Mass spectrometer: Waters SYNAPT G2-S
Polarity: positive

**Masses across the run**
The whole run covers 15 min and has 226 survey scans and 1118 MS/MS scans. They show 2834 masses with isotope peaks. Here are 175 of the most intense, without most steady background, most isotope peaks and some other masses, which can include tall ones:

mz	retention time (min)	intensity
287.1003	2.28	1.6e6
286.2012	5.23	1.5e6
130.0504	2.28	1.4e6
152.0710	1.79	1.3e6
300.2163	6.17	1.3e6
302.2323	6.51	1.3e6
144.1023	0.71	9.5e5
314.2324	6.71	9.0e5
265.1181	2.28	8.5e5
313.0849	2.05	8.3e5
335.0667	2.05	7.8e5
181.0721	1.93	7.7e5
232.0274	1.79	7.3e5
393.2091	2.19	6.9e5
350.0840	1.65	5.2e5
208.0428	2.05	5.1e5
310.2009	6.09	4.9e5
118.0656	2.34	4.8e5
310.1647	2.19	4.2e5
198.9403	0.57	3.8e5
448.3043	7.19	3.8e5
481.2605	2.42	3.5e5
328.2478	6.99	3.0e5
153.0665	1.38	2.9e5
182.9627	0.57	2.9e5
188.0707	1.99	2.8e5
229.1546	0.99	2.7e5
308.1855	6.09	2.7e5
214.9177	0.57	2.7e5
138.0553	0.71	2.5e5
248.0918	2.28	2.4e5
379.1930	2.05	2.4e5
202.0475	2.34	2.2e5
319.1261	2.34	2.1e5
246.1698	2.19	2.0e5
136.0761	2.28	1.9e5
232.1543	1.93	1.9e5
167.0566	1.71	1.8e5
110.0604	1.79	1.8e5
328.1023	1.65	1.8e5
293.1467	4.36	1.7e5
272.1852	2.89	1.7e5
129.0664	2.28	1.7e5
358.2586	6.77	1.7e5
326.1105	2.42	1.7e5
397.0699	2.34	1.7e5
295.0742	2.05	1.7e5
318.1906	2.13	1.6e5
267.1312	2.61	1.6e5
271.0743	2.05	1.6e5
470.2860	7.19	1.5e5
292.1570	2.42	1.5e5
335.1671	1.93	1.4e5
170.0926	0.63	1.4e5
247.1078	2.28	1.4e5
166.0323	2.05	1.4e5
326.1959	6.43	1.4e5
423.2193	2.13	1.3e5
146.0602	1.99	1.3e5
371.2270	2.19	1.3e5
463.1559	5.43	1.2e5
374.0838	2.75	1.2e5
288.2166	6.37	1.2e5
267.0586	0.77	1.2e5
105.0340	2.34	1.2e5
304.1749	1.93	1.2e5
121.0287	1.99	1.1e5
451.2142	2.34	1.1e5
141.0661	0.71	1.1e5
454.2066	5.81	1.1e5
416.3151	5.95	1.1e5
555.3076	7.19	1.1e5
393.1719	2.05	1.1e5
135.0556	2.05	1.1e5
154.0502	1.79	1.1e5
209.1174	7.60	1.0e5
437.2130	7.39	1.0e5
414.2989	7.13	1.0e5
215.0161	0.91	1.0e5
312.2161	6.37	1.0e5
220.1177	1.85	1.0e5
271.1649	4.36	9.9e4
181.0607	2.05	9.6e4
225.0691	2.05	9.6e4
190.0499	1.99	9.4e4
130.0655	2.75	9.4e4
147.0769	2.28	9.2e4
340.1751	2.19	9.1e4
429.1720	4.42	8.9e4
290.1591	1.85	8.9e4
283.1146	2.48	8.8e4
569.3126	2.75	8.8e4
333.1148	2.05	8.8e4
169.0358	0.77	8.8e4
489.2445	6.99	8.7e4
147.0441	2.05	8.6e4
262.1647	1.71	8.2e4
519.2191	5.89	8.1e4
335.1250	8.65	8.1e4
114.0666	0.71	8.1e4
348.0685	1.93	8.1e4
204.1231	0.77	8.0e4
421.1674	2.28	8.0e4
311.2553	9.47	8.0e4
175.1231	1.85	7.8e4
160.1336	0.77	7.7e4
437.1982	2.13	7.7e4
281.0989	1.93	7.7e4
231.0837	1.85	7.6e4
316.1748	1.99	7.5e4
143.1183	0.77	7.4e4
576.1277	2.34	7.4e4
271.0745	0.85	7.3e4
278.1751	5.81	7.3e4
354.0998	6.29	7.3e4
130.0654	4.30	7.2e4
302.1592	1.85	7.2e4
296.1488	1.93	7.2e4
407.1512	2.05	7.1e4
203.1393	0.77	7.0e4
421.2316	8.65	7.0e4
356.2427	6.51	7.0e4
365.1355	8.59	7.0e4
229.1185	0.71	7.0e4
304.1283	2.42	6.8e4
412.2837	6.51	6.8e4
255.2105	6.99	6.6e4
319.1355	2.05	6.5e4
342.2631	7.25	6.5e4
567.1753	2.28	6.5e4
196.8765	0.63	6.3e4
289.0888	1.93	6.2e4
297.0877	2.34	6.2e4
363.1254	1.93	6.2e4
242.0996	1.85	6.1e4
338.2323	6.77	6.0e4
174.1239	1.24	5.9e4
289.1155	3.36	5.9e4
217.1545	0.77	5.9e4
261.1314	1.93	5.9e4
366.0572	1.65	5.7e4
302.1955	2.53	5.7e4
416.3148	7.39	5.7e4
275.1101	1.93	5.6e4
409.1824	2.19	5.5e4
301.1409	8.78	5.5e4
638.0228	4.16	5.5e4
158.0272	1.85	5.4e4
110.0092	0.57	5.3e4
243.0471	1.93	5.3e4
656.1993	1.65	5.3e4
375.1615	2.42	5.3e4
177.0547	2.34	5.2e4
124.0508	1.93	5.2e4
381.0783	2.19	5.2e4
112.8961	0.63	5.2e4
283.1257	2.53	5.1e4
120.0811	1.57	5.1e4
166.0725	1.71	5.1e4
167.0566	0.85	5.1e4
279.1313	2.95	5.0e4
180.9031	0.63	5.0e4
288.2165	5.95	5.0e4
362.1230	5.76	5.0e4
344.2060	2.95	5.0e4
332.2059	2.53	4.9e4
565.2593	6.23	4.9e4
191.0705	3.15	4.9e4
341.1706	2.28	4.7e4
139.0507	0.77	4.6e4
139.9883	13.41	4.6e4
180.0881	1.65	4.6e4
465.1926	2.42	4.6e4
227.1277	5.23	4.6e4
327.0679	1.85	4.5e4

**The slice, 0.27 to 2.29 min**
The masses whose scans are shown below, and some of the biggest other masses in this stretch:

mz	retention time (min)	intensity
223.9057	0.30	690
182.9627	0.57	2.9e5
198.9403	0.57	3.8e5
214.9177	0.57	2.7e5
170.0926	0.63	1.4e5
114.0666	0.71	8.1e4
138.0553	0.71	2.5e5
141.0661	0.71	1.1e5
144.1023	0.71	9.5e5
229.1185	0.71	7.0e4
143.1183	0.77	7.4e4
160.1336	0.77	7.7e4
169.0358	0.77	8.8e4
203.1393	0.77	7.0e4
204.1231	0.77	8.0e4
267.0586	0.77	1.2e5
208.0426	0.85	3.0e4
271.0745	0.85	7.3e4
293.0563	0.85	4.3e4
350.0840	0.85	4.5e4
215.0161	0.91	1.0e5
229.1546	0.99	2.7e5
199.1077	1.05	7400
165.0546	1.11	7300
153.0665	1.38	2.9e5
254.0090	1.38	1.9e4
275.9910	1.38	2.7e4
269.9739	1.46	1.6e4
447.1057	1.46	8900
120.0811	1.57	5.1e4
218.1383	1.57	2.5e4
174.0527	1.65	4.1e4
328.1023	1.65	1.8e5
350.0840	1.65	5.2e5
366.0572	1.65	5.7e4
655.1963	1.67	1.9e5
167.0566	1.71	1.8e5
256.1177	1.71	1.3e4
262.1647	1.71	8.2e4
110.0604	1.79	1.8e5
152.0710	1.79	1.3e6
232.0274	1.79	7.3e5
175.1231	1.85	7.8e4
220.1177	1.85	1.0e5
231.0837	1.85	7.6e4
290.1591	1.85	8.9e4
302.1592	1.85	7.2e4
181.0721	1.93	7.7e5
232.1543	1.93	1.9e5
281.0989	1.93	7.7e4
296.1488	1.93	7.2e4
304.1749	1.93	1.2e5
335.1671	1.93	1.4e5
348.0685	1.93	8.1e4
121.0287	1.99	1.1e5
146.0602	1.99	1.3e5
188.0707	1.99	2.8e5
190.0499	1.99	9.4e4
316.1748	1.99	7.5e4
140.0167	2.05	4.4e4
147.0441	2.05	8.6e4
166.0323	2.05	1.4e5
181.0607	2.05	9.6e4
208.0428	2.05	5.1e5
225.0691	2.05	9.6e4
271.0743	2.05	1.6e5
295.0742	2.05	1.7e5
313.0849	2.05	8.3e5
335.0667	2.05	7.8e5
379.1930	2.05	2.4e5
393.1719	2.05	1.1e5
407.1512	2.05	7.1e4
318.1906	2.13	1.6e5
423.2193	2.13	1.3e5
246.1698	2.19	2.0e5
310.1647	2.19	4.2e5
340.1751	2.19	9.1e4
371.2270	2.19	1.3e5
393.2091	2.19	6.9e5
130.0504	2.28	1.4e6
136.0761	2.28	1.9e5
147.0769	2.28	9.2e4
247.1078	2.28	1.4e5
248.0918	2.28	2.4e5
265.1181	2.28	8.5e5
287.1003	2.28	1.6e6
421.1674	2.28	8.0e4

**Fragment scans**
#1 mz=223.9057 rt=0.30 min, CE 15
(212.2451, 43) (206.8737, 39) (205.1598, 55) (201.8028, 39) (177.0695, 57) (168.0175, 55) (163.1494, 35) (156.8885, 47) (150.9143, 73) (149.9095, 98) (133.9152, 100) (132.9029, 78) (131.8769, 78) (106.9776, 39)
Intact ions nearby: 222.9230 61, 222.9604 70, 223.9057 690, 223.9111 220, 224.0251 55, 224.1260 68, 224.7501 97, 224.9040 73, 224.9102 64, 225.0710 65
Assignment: Reads as inorganic or metal-containing ion. This scan alone may not settle the call. The spectrum may be mixed.

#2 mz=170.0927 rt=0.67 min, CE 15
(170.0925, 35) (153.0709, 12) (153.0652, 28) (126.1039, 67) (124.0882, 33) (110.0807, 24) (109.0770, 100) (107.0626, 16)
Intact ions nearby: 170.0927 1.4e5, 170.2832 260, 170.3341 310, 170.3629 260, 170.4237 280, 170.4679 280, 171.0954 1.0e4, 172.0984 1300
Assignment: C7H12N3O2+; most likely C7H11N3O2 as [M+H]+. No structure assigned. Class: Carboxylic acids and derivatives.
Chance of each structure for C7H11N3O2 [M+H]+:
- 1-Methyl-L-histidine, Cn1cnc(CC(N)C(=O)O)c1 0.25
- 3-methylhistidine, Cn1cncc1CC(N)C(=O)O 0.11
- not listed 0.64
Peak formulas, by exact mass:
- 109.0770 C6H9N2+
- 124.0882 C6H10N3+
- 126.1039 C6H12N3+
- 153.0652 C7H9N2O2+
- 170.0925 C7H12N3O2+ precursor

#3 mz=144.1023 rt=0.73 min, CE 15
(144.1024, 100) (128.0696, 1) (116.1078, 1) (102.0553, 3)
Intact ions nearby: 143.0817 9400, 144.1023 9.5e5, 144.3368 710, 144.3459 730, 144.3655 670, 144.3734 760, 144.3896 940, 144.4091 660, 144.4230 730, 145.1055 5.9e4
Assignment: Ion formula C7H14NO2+; adduct and structure open.
Peak formulas, by exact mass:
- 102.0553 C4H8NO2+
- 116.1078 C6H14NO+
- 128.0696 C6H10NO2+
- 144.1024 C7H14NO2+ precursor

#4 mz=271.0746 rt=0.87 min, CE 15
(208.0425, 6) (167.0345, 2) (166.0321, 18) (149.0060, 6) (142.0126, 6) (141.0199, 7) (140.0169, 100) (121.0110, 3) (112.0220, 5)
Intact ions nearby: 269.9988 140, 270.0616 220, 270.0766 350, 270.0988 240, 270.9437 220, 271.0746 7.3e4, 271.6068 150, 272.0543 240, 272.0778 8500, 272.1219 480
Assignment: [M+H]+ of C11H14N2O4S; best candidate, uncertain: 3-(Cystein-S-yl)paracetamol, CC(=O)Nc1ccc(O)c(SCC(N)C(=O)O)c1. Class: Carboxylic acids and derivatives.
Chance of each structure for C11H14N2O4S [M+H]+:
- 3-(Cystein-S-yl)paracetamol, CC(=O)Nc1ccc(O)c(SCC(N)C(=O)O)c1 0.51
- not listed 0.49
Peak formulas, by exact mass:
- 112.0220 C5H6NS+
- 140.0169 C6H6NOS+
- 142.0126 C5H4NO4+
- 149.0060 C8H5OS+
- 166.0321 C8H8NOS+
- 208.0425 C10H10NO2S+

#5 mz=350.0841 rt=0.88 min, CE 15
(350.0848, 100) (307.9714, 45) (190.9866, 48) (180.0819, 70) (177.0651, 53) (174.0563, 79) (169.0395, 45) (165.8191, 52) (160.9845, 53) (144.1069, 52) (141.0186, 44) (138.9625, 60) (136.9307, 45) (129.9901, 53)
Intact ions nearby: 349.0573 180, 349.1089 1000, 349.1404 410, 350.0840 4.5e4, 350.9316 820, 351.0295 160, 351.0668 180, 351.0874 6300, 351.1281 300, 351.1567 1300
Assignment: Ion formula C14H17NNaO8+; adduct and structure open. This scan alone may not settle the call. Much of the strong signal is not assigned to this ion.

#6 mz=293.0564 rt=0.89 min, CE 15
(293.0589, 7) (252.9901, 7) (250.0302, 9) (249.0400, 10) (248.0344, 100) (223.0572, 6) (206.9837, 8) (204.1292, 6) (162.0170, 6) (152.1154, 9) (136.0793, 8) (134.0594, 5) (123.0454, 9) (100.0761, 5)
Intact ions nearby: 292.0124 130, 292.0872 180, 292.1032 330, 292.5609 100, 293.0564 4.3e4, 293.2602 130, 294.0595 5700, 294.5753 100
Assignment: Appears at about the same time as scan 4, and the two masses fit one molecule, C11H14N2O4S, as [M+H]+ there and [M+Na]+ here. [M+Na]+ of C11H14N2O4S, probably 3-(Cystein-S-yl)paracetamol, CC(=O)Nc1ccc(O)c(SCC(N)C(=O)O)c1. Class: Carboxylic acids and derivatives. This ion alone may not settle the call.
Peak formulas, by exact mass:
- 100.0761 C5H10NO+
- 123.0454 C7H7O2+
- 134.0594 C8H8NO+
- 162.0170 C6H5NNaO3+
- 206.9837 C6H4N2NaO3S+
- 248.0344 C10H11NNaO3S+
- 293.0589 C11H14N2NaO4S+ precursor

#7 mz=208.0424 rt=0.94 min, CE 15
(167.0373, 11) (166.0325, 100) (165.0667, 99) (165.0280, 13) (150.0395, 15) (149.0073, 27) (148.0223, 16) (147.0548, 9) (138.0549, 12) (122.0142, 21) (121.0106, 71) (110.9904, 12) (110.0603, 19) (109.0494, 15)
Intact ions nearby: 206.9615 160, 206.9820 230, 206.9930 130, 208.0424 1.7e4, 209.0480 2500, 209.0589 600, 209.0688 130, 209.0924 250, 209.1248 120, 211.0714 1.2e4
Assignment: Ion formula probably C10H10NO2S+.
Peak formulas, by exact mass:
- 110.0603 C6H8NO+
- 110.9904 C5H3OS+
- 121.0106 C7H5S+
- 138.0549 C7H8NO2+
- 148.0223 C8H6NS+
- 166.0325 C8H8NOS+

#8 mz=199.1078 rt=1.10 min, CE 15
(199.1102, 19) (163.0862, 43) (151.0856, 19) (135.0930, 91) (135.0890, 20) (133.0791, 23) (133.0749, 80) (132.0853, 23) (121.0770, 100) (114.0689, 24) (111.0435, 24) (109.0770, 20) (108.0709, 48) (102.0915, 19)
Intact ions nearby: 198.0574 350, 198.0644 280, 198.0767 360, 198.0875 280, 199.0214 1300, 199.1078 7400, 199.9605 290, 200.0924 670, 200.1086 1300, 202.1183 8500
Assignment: Ion formula probably C9H15N2O3+.
Chance of each structure for C9H14N2O3 [M+H]+:
- 2-Methyl-3-(2',3',4'-trihydroxybutyl)pyrazine, Cc1nccnc1CC(O)C(O)CO 0.14
- not listed 0.86
Peak formulas, by exact mass:
- 102.0915 C5H12NO+
- 111.0435 C6H7O2+
- 121.0770 C7H9N2+
- 133.0749 C8H9N2+
- 135.0930 C8H11N2+
- 151.0856 C8H11N2O+
- 163.0862 C9H11N2O+
- 199.1102 C9H15N2O3+ precursor

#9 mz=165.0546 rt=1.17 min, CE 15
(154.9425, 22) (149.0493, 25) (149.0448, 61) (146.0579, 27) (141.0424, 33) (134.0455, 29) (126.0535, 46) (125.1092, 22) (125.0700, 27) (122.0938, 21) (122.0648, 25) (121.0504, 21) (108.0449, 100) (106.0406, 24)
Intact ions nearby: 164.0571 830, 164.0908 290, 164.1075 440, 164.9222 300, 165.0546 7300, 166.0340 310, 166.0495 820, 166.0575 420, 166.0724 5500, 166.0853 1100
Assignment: Ion formula probably C9H9O3+. This scan alone may not settle the call. Much of the strong signal is not assigned to this ion.

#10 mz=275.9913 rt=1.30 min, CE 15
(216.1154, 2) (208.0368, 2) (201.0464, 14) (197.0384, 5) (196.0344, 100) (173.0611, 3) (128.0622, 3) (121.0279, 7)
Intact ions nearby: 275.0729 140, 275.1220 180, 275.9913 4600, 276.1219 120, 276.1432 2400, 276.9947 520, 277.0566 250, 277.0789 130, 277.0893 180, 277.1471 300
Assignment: Precursor loses SO3 to 196.0344. No formula scored well. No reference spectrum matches.

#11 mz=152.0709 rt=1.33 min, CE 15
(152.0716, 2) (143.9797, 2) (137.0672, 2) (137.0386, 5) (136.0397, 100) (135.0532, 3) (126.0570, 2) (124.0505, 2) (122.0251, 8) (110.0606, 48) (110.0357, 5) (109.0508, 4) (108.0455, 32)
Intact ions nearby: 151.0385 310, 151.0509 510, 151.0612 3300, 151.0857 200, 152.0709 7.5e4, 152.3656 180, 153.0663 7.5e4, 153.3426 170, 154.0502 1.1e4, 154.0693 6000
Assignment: Ion formula C8H10NO2+; adduct and structure open. Possibly formed in the source.
Peak formulas, by exact mass:
- 108.0455 C6H6NO+
- 110.0606 C6H8NO+
- 122.0251 C6H4NO2+
- 136.0397 C7H6NO2+
- 152.0716 C8H10NO2+ precursor

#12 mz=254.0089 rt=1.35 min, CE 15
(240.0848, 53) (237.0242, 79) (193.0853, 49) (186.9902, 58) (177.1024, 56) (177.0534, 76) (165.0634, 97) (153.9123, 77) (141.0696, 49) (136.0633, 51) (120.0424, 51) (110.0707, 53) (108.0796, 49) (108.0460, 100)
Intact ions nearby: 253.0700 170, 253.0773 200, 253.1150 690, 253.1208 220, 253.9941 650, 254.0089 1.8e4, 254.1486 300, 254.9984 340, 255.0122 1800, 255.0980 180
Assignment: Ion formula C8H9NNaO5S+; adduct and structure open. This ion alone may not settle the call. Much of the strong signal is not assigned to this ion.

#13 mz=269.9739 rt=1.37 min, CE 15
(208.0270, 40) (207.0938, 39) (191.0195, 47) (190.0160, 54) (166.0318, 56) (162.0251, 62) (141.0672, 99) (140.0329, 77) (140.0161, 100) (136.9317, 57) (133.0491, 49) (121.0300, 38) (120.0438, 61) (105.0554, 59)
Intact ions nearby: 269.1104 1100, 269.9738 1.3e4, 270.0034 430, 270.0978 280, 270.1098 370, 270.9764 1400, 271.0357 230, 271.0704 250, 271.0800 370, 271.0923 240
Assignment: Precursor loses SO3 to 190.0160. No formula scored well. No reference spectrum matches.

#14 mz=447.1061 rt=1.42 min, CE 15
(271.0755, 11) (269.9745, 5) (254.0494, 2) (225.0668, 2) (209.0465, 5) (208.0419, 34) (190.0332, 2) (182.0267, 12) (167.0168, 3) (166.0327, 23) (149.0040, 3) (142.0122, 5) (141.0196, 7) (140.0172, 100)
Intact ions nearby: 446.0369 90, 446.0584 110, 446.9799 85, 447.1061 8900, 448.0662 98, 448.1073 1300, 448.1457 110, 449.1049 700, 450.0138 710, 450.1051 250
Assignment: C17H23N2O10S+; most likely C17H22N2O10S as [M+H]+. No structure assigned.
Chance of each structure for C17H22N2O10S [M+H]+:
- CC(=O)Nc1ccc(OC2OC(C(=O)O)C(O)C(O)C2O)c(SCC(N)C(=O)O)c1 (in silico) 0.09
- CC(=O)Nc1ccc(O)c(SCC(N)C(=O)OC2OC(C(=O)O)C(O)C(O)C2O)c1 (in silico) 0.03
- not listed 0.88
Peak formulas, by exact mass:
- 140.0172 C6H6NOS+
- 142.0122 C5H4NO4+
- 166.0327 C8H8NOS+
- 182.0267 C8H8NO2S+
- 208.0419 C10H10NO2S+
- 271.0755 C11H15N2O4S+

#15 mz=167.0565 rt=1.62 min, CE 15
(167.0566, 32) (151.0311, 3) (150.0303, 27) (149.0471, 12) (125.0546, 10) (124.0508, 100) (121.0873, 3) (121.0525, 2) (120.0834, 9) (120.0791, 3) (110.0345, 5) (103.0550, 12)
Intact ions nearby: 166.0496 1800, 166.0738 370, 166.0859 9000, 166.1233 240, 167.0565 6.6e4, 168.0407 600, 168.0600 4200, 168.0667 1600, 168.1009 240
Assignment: C6H7N4O2+; most likely C6H6N4O2 as [M+H]+. No structure assigned. Class: Imidazopyrimidines.
Chance of each structure for C6H6N4O2 [M+H]+:
- 7-methylxanthine, Cn1cnc2nc(O)nc(O)c21 0.48
- 3-Methylxanthine, Cn1c(=O)[nH]c(=O)c2[nH]cnc21 0.07
- 9-Methylxanthine, Cn1cnc2c(=O)[nH]c(=O)[nH]c21 0.04
- not listed 0.41
Peak formulas, by exact mass:
- 110.0345 C4H4N3O+
- 124.0508 C5H6N3O+
- 149.0471 C6H5N4O+
- 150.0303 C6H4N3O2+
- 167.0566 C6H7N4O2+ precursor

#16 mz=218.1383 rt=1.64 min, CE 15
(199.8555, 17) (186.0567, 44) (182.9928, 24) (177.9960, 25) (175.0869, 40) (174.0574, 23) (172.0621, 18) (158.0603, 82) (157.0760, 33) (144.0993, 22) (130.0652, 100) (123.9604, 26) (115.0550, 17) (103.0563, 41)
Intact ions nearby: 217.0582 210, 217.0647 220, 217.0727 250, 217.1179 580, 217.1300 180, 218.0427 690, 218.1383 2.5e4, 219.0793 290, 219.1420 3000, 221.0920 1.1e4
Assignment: No formula scored well. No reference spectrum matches.

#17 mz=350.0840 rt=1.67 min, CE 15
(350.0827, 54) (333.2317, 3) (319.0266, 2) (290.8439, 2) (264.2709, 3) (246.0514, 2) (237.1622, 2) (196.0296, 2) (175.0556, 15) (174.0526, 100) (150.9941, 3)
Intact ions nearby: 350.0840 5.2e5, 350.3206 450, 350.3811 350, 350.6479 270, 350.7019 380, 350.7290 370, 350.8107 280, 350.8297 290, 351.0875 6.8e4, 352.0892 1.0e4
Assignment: [M+Na]+ of C14H17NO8; a weak lead is Acetaminophen glucuronide, CC(=O)Nc1ccc(OC2OC(C(=O)O)C(O)C(O)C2O)cc1 or something close to it.
Peak formulas, by exact mass:
- 174.0526 C8H9NNaO2+
- 350.0827 C14H17NNaO8+ precursor

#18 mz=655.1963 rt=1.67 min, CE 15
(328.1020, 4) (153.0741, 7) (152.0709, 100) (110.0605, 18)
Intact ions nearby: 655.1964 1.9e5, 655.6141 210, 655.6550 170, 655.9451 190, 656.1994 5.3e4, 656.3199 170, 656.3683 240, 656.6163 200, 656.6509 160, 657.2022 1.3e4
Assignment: Ion formula C28H35N2O16+; adduct and structure open. Class: Organooxygen compounds.
Peak formulas, by exact mass:
- 110.0605 C6H8NO+
- 152.0709 C8H10NO2+
- 328.1020 C14H18NO8+

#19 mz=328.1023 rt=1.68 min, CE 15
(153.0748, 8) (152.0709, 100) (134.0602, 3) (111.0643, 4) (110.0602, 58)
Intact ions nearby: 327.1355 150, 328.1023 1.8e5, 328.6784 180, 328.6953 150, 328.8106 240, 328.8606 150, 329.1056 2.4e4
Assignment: Elutes with scan 17, and together they fit one molecule, C14H17NO8, as [M+Na]+ there and [M+H]+ here. From this scan alone: [M+H]+ of C14H17NO8; a weak lead is CC(=O)Nc1ccccc1OC1OC(C(=O)O)C(O)C(O)C1O or something close to it. Class: Organooxygen compounds.
Chance of each structure for C14H17NO8 [M+H]+:
- CC(=O)Nc1ccccc1OC1OC(C(=O)O)C(O)C(O)C1O 0.41
- Acetaminophen glucuronide, CC(=O)Nc1ccc(OC2OC(C(=O)O)C(O)C(O)C2O)cc1 0.11
- CC(=O)Nc1ccc(OC(=O)C2OC(O)C(O)C(O)C2O)cc1 0.04
- not listed 0.44
Peak formulas, by exact mass:
- 110.0602 C6H8NO+
- 152.0709 C8H10NO2+

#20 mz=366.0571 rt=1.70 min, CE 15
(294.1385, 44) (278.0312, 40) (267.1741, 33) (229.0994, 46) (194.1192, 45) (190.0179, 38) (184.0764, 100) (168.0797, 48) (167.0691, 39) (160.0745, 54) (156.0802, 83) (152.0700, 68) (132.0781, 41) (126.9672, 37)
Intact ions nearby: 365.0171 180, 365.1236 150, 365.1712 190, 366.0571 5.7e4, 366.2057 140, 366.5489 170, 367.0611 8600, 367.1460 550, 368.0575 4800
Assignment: Appears at about the same time as scan 17, and together they fit one molecule, C14H17NO8, as [M+Na]+ there and [M+K]+ here. Without that clue: Ranked ion formulas (unconfirmed): C15H16N3O4S2+ 0.69. The first would be C15H15N3O4S2 as [M+H]+. If C15H16N3O4S2+: peaks explained: 278.0312 C13H12NO2S2+, 229.0994 C13H13N2O2+, 190.0179 C6H8NO4S+, 160.0745 C10H10NO+, 156.0802 C11H10N+, 152.0700 C8H10NO2+, 126.9672 C5H3S2+. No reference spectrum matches.

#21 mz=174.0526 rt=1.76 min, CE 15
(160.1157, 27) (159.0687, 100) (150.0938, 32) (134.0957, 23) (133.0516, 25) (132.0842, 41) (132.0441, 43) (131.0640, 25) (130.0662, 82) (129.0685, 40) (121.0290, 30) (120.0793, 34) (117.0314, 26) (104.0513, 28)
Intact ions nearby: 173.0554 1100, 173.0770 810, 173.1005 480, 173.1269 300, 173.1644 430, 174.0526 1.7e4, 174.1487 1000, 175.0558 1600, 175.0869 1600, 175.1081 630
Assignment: Elutes with scan 17, whose fragments include this mass, so it may be a piece broken off in the ion source. Without that clue: Ion formula C8H9NNaO2+; adduct and structure open. This ion alone may not settle the call. Much of the strong signal is not assigned to this ion.

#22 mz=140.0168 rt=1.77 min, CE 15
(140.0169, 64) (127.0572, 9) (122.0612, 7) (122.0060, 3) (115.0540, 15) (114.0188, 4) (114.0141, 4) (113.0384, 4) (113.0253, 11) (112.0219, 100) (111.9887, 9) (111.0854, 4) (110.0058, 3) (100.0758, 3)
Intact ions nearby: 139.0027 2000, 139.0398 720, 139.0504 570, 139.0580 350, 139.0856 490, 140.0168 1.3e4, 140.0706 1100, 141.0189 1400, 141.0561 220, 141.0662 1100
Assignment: Ion formula probably C6H6NOS+. This ion alone may not settle the call.
Peak formulas, by exact mass:
- 112.0219 C5H6NS+
- 140.0169 C6H6NOS+ precursor

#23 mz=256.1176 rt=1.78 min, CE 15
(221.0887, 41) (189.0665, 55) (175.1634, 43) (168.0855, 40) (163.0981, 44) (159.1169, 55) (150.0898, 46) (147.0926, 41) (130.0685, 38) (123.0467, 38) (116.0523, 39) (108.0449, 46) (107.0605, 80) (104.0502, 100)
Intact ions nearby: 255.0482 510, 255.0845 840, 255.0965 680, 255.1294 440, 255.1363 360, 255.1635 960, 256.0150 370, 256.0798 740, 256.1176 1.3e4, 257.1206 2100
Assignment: Low-mass fragments fit 104.0502 C7H6N+. No formula scored well. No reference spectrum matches.

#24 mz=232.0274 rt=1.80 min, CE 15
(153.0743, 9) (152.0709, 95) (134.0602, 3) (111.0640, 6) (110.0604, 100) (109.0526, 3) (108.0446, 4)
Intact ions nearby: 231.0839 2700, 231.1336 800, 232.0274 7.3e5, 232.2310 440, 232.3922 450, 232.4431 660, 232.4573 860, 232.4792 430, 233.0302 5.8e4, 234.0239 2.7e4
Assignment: [M+H]+ of C8H9NO5S, probably Paracetamol sulfate, CC(=O)Nc1ccc(OS(=O)(=O)O)cc1. Class: Organic sulfuric acids and derivatives.
Chance of each structure for C8H9NO5S [M+H]+:
- Paracetamol sulfate, CC(=O)Nc1ccc(OS(=O)(=O)O)cc1 0.76
- not listed 0.24
Peak formulas, by exact mass:
- 108.0446 C6H6NO+
- 110.0604 C6H8NO+
- 152.0709 C8H10NO2+

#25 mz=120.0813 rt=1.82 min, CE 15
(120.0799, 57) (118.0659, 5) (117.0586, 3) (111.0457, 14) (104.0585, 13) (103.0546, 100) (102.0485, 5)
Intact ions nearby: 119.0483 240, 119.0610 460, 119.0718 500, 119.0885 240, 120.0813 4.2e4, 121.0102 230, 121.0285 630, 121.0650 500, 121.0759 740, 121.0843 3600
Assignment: Ion formula C8H10N+; adduct and structure open.
Peak formulas, by exact mass:
- 103.0546 C8H7+
- 120.0799 C8H10N+ precursor

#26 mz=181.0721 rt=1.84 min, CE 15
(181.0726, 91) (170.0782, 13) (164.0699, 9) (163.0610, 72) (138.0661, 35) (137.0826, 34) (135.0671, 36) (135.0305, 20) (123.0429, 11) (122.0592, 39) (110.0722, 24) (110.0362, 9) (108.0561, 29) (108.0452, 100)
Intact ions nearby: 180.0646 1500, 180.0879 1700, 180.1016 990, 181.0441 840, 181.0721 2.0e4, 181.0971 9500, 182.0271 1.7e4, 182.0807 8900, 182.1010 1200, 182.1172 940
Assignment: C7H9N4O2+; most likely C7H8N4O2 as [M+H]+. No structure assigned.
Chance of each structure for C7H8N4O2 [M+H]+:
- Theobromine, Cn1cnc2c1c(=O)[nH]c(=O)n2C 0.22
- not listed 0.78
Peak formulas, by exact mass:
- 108.0452 C6H6NO+
- 108.0561 C5H6N3+
- 110.0722 C5H8N3+
- 135.0305 C5H3N4O+
- 135.0671 C6H7N4+
- 137.0826 C6H9N4+
- 138.0661 C6H8N3O+
- 163.0610 C7H7N4O+
- 181.0726 C7H9N4O2+ precursor

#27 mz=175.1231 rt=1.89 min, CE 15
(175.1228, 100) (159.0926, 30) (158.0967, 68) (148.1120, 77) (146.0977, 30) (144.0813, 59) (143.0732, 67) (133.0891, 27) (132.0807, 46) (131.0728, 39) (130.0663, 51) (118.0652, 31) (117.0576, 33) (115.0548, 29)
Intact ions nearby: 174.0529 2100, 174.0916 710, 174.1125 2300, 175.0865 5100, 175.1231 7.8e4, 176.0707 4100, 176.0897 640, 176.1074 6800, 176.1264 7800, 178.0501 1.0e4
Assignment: C11H15N2+; most likely C11H14N2 as [M+H]+. No structure assigned.
Peak formulas, by exact mass:
- 115.0548 C9H7+
- 118.0652 C8H8N+
- 130.0663 C9H8N+
- 132.0807 C9H10N+
- 144.0813 C10H10N+
- 146.0977 C10H12N+
- 148.1120 C10H14N+
- 158.0967 C11H12N+
- 159.0926 C10H11N2+
- 175.1228 C11H15N2+ precursor

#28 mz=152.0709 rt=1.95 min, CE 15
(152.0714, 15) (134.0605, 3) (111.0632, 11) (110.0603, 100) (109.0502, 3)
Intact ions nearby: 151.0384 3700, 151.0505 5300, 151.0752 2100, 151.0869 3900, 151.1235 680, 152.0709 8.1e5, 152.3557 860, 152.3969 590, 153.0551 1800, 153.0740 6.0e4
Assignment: Appears at about the same time as scan 24, which has this ion among its fragments, so it may be a piece broken off in the ion source. From this scan alone: [M+H]+ of C8H9NO2; best candidate, uncertain: Acetaminophen, CC(=O)Nc1ccc(O)cc1.
Chance of each structure for C8H9NO2 [M+H]+:
- Acetaminophen, CC(=O)Nc1ccc(O)cc1 0.55
- not listed 0.45
Peak formulas, by exact mass:
- 110.0603 C6H8NO+
- 152.0714 C8H10NO2+ precursor

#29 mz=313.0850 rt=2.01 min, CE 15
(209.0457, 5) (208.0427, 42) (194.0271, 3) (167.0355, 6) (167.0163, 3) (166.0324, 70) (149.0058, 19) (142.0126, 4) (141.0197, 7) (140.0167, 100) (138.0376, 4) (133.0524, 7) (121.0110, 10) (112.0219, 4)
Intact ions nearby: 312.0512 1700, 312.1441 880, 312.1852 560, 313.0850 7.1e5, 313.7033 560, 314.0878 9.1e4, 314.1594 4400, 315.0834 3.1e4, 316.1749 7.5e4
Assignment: [M+H]+ of C13H16N2O5S, probably Acetaminophen mercapturate, CC(=O)Nc1ccc(O)c(SCC(NC(C)=O)C(=O)O)c1. Class: Carboxylic acids and derivatives.
Chance of each structure for C13H16N2O5S [M+H]+:
- Acetaminophen mercapturate, CC(=O)Nc1ccc(O)c(SCC(NC(C)=O)C(=O)O)c1 0.79
- not listed 0.21
Peak formulas, by exact mass:
- 112.0219 C5H6NS+
- 121.0110 C7H5S+
- 138.0376 C7H8NS+
- 140.0167 C6H6NOS+
- 142.0126 C5H4NO4+
- 149.0058 C8H5OS+
- 166.0324 C8H8NOS+
- 208.0427 C10H10NO2S+

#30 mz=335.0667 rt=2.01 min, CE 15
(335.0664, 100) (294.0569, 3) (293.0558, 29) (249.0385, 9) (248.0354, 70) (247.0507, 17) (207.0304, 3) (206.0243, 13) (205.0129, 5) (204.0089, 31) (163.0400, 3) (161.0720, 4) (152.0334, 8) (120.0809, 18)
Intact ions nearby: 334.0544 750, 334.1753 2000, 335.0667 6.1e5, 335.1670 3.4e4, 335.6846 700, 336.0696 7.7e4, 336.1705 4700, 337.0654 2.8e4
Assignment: Comes out with scan 29, and together they fit one molecule, C13H16N2O5S, as [M+H]+ there and [M+Na]+ here. [M+Na]+ of C13H16N2O5S; a weak lead is Acetaminophen mercapturate, CC(=O)Nc1ccc(O)c(SCC(NC(C)=O)C(=O)O)c1 or something close to it. Class: Carboxylic acids and derivatives.
Chance of each structure for C13H16N2O5S [M+Na]+:
- Acetaminophen mercapturate, CC(=O)Nc1ccc(O)c(SCC(NC(C)=O)C(=O)O)c1 0.35
- CC(=O)N=C1C=CC(=O)CC1SCC(NC(C)=O)C(=O)O (in silico) 0.03
- not listed 0.62
Peak formulas, by exact mass:
- 120.0809 C8H10N+
- 152.0334 C7H6NO3+
- 161.0720 C9H9N2O+
- 204.0089 C8H7NNaO2S+
- 206.0243 C8H9NNaO2S+
- 247.0507 C10H12N2NaO2S+
- 248.0354 C10H11NNaO3S+
- 293.0558 C11H14N2NaO4S+
- 335.0664 C13H16N2NaO5S+ precursor

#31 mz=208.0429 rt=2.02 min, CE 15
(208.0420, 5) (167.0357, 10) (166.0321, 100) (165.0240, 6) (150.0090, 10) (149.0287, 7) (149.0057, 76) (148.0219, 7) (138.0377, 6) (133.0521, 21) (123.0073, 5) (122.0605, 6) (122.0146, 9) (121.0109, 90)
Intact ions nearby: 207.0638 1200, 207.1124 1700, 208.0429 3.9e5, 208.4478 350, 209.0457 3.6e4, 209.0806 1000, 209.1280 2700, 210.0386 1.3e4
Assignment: Appears at about the same time as scan 29, which has this ion among its fragments, so it may be a piece formed before the scan. From this scan alone: Ion formula C10H10NO2S+; adduct and structure open.
Peak formulas, by exact mass:
- 121.0109 C7H5S+
- 122.0605 C7H8NO+
- 138.0377 C7H8NS+
- 148.0219 C8H6NS+
- 149.0057 C8H5OS+
- 166.0321 C8H8NOS+
- 208.0420 C10H10NO2S+ precursor

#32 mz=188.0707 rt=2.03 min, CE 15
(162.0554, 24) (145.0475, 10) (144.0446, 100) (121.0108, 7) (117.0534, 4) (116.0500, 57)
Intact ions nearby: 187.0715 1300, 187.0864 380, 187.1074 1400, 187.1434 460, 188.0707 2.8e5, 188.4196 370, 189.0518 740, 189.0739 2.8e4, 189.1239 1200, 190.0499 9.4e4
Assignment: Ion formula C11H10NO2+; adduct and structure open. Class: Indoles and derivatives.
Peak formulas, by exact mass:
- 116.0500 C8H6N+
- 144.0446 C9H6NO+
- 162.0554 C9H8NO2+

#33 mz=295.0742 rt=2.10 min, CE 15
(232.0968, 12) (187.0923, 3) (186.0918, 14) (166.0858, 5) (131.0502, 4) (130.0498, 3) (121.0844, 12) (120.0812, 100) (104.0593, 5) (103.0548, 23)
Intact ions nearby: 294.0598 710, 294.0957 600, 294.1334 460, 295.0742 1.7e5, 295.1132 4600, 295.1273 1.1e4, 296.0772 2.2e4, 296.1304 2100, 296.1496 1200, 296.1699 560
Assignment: [M+H-H2O]+ of C13H16N2O5S; best candidate, uncertain: Acetaminophen mercapturate, CC(=O)Nc1ccc(O)c(SCC(NC(C)=O)C(=O)O)c1. Class: Carboxylic acids and derivatives. This ion alone may not settle the call.
Peak formulas, by exact mass:
- 103.0548 C8H7+
- 120.0812 C8H10N+
- 131.0502 C9H7O+
- 166.0858 C9H12NO2+
- 186.0918 C12H12NO+
- 232.0968 C13H14NO3+

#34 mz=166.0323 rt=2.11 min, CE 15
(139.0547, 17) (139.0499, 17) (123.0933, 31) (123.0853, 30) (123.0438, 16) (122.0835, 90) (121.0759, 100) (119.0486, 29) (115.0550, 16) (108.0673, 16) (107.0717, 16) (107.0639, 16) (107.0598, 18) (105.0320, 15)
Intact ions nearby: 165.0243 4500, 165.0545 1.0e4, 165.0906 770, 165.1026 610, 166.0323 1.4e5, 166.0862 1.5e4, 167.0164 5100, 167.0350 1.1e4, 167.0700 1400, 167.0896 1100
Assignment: Elutes with scan 29, whose fragments include this mass, so it may be a piece formed before the scan. From this scan alone: Ion formula C8H8NOS+; adduct and structure open. Possibly formed in the source. Much of the strong signal is not assigned to this ion.

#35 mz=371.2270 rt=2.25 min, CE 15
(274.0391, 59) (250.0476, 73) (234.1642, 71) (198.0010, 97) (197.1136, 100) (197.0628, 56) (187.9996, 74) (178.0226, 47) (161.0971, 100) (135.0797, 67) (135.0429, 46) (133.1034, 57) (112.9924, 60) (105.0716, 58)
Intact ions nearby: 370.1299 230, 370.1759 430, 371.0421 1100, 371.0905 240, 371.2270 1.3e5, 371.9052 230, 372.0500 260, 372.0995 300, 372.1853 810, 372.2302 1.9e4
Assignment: Ion formula probably C16H35O9+. This ion alone may not settle the call. Much of the strong signal is not assigned to this ion.

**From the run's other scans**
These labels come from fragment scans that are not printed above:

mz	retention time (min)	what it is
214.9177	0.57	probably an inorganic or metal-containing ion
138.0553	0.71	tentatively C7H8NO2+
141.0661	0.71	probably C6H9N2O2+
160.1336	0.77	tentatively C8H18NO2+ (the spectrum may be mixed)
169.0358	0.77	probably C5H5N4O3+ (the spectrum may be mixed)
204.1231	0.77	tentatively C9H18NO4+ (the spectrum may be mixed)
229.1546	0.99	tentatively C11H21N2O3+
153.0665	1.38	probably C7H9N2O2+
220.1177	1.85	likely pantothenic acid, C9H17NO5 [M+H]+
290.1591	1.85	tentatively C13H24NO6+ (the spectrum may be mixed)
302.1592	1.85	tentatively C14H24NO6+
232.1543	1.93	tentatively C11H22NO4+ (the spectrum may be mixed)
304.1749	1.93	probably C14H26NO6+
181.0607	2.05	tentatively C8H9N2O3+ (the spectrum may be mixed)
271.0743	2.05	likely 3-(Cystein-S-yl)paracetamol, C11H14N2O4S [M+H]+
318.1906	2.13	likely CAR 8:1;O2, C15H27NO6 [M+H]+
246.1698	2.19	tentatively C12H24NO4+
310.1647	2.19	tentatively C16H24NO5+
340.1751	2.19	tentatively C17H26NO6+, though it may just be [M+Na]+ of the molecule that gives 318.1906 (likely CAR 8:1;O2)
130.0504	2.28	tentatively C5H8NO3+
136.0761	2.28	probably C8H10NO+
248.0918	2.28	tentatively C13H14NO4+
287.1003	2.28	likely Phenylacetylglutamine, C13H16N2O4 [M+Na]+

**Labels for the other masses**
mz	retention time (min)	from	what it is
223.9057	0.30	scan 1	probably an inorganic or metal-containing ion
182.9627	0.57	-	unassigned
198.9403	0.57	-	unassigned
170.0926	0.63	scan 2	probably C7H11N3O2 [M+H]+
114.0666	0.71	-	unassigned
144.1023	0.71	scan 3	C7H14NO2+
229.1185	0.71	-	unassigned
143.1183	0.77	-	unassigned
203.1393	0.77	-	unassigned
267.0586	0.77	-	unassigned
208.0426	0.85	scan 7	tentatively C10H10NO2S+
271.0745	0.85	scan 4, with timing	probably [M+H]+ of the molecule that gives 293.0563 (likely 3-(Cystein-S-yl)paracetamol)
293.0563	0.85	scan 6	likely 3-(Cystein-S-yl)paracetamol, C11H14N2O4S [M+Na]+
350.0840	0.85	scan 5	probably C14H17NNaO8+ (the spectrum may be mixed)
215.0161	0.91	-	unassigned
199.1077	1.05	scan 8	tentatively C9H15N2O3+
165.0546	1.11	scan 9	tentatively C9H9O3+ (the spectrum may be mixed)
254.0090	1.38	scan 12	probably C8H9NNaO5S+ (the spectrum may be mixed)
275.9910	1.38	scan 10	unassigned
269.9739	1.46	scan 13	unassigned
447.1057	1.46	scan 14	probably C17H22N2O10S [M+H]+
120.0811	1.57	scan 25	C8H10N+
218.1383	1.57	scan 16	unassigned
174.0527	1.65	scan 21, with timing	C8H9NNaO2+, probably an in-source fragment of the molecule that gives 350.0840 (tentatively Acetaminophen glucuronide or an isomer)
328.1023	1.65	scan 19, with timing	tentatively CC(=O)Nc1ccccc1OC1OC(C(=O)O)C(O)C(O)C1O or an isomer, C14H17NO8 [M+H]+, though it may just be [M+H]+ of the molecule that gives 350.0840 (tentatively Acetaminophen glucuronide or an isomer)
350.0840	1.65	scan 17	tentatively Acetaminophen glucuronide or an isomer, C14H17NO8 [M+Na]+
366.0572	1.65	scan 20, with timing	probably [M+K]+ of the molecule that gives 350.0840 (tentatively Acetaminophen glucuronide or an isomer)
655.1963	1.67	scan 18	C28H35N2O16+
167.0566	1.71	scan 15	probably C6H6N4O2 [M+H]+
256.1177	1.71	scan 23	unassigned
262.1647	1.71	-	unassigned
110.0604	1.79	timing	probably an in-source fragment of the molecule that gives 232.0274 (likely Paracetamol sulfate)
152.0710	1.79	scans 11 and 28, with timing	tentatively Acetaminophen, C8H9NO2 [M+H]+, though it may just be an in-source fragment of the molecule that gives 232.0274 (likely Paracetamol sulfate)
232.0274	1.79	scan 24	likely Paracetamol sulfate, C8H9NO5S [M+H]+
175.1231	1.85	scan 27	probably C11H14N2 [M+H]+
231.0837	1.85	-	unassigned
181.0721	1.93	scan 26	probably C7H8N4O2 [M+H]+
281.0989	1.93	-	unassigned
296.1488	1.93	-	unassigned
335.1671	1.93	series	probably a PEG-type polymer or detergent, in a series 44.026 Da apart in neutral mass
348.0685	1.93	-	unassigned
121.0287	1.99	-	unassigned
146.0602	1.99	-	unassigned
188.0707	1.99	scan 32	C11H10NO2+
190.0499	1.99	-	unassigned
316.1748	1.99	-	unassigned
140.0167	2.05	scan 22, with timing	C6H6NOS+, probably an in-source fragment of the molecule that gives 313.0849 (likely Acetaminophen mercapturate)
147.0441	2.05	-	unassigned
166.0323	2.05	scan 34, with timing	C8H8NOS+, probably an in-source fragment of the molecule that gives 313.0849 (likely Acetaminophen mercapturate)
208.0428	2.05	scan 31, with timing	C10H10NO2S+, probably an in-source fragment of the molecule that gives 313.0849 (likely Acetaminophen mercapturate)
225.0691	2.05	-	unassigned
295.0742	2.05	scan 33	tentatively Acetaminophen mercapturate, C13H16N2O5S [M+H-H2O]+
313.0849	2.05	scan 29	likely Acetaminophen mercapturate, C13H16N2O5S [M+H]+
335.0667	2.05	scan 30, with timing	probably [M+Na]+ of the molecule that gives 313.0849 (likely Acetaminophen mercapturate)
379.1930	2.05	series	probably a PEG-type polymer or detergent, in a series 44.026 Da apart in neutral mass
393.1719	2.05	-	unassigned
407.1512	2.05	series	probably a PEG-type polymer or detergent, in a series 44.026 Da apart in neutral mass
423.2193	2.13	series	probably a PEG-type polymer or detergent, in a series 44.026 Da apart in neutral mass
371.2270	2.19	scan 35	tentatively C16H35O9+ (the spectrum may be mixed), in a PEG-type series, so probably a contaminant
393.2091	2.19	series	probably a PEG-type polymer or detergent, in a series 44.026 Da apart in neutral mass
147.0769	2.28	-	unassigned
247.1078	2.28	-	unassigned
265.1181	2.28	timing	probably [M+H]+ of the molecule that gives 287.1003 (likely Phenylacetylglutamine)
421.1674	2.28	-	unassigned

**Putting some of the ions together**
- At 0.85 min, 2 masses probably come from one molecule, likely 3-(Cystein-S-yl)paracetamol (C11H14N2O4S): 293.0563 [M+Na]+ and 271.0745 [M+H]+.
- At 1.65 min, 3 masses probably come from one molecule, tentatively Acetaminophen glucuronide or an isomer (C14H17NO8): 350.0840 [M+Na]+, 366.0572 [M+K]+ and 174.0527 fragment.
- At 1.79 min, 2 masses probably come from one molecule, likely Paracetamol sulfate (C8H9NO5S): 232.0274 [M+H]+ and 110.0604 fragment.
- At 2.05 min, 5 masses probably come from one molecule, likely Acetaminophen mercapturate (C13H16N2O5S): 313.0849 [M+H]+, 335.0667 [M+Na]+, 140.0167 fragment, 166.0323 fragment and 208.0428 fragment.
- At 2.28 min, 2 masses probably come from one molecule, likely Phenylacetylglutamine (C13H16N2O4): 287.1003 [M+Na]+ and 265.1181 [M+H]+.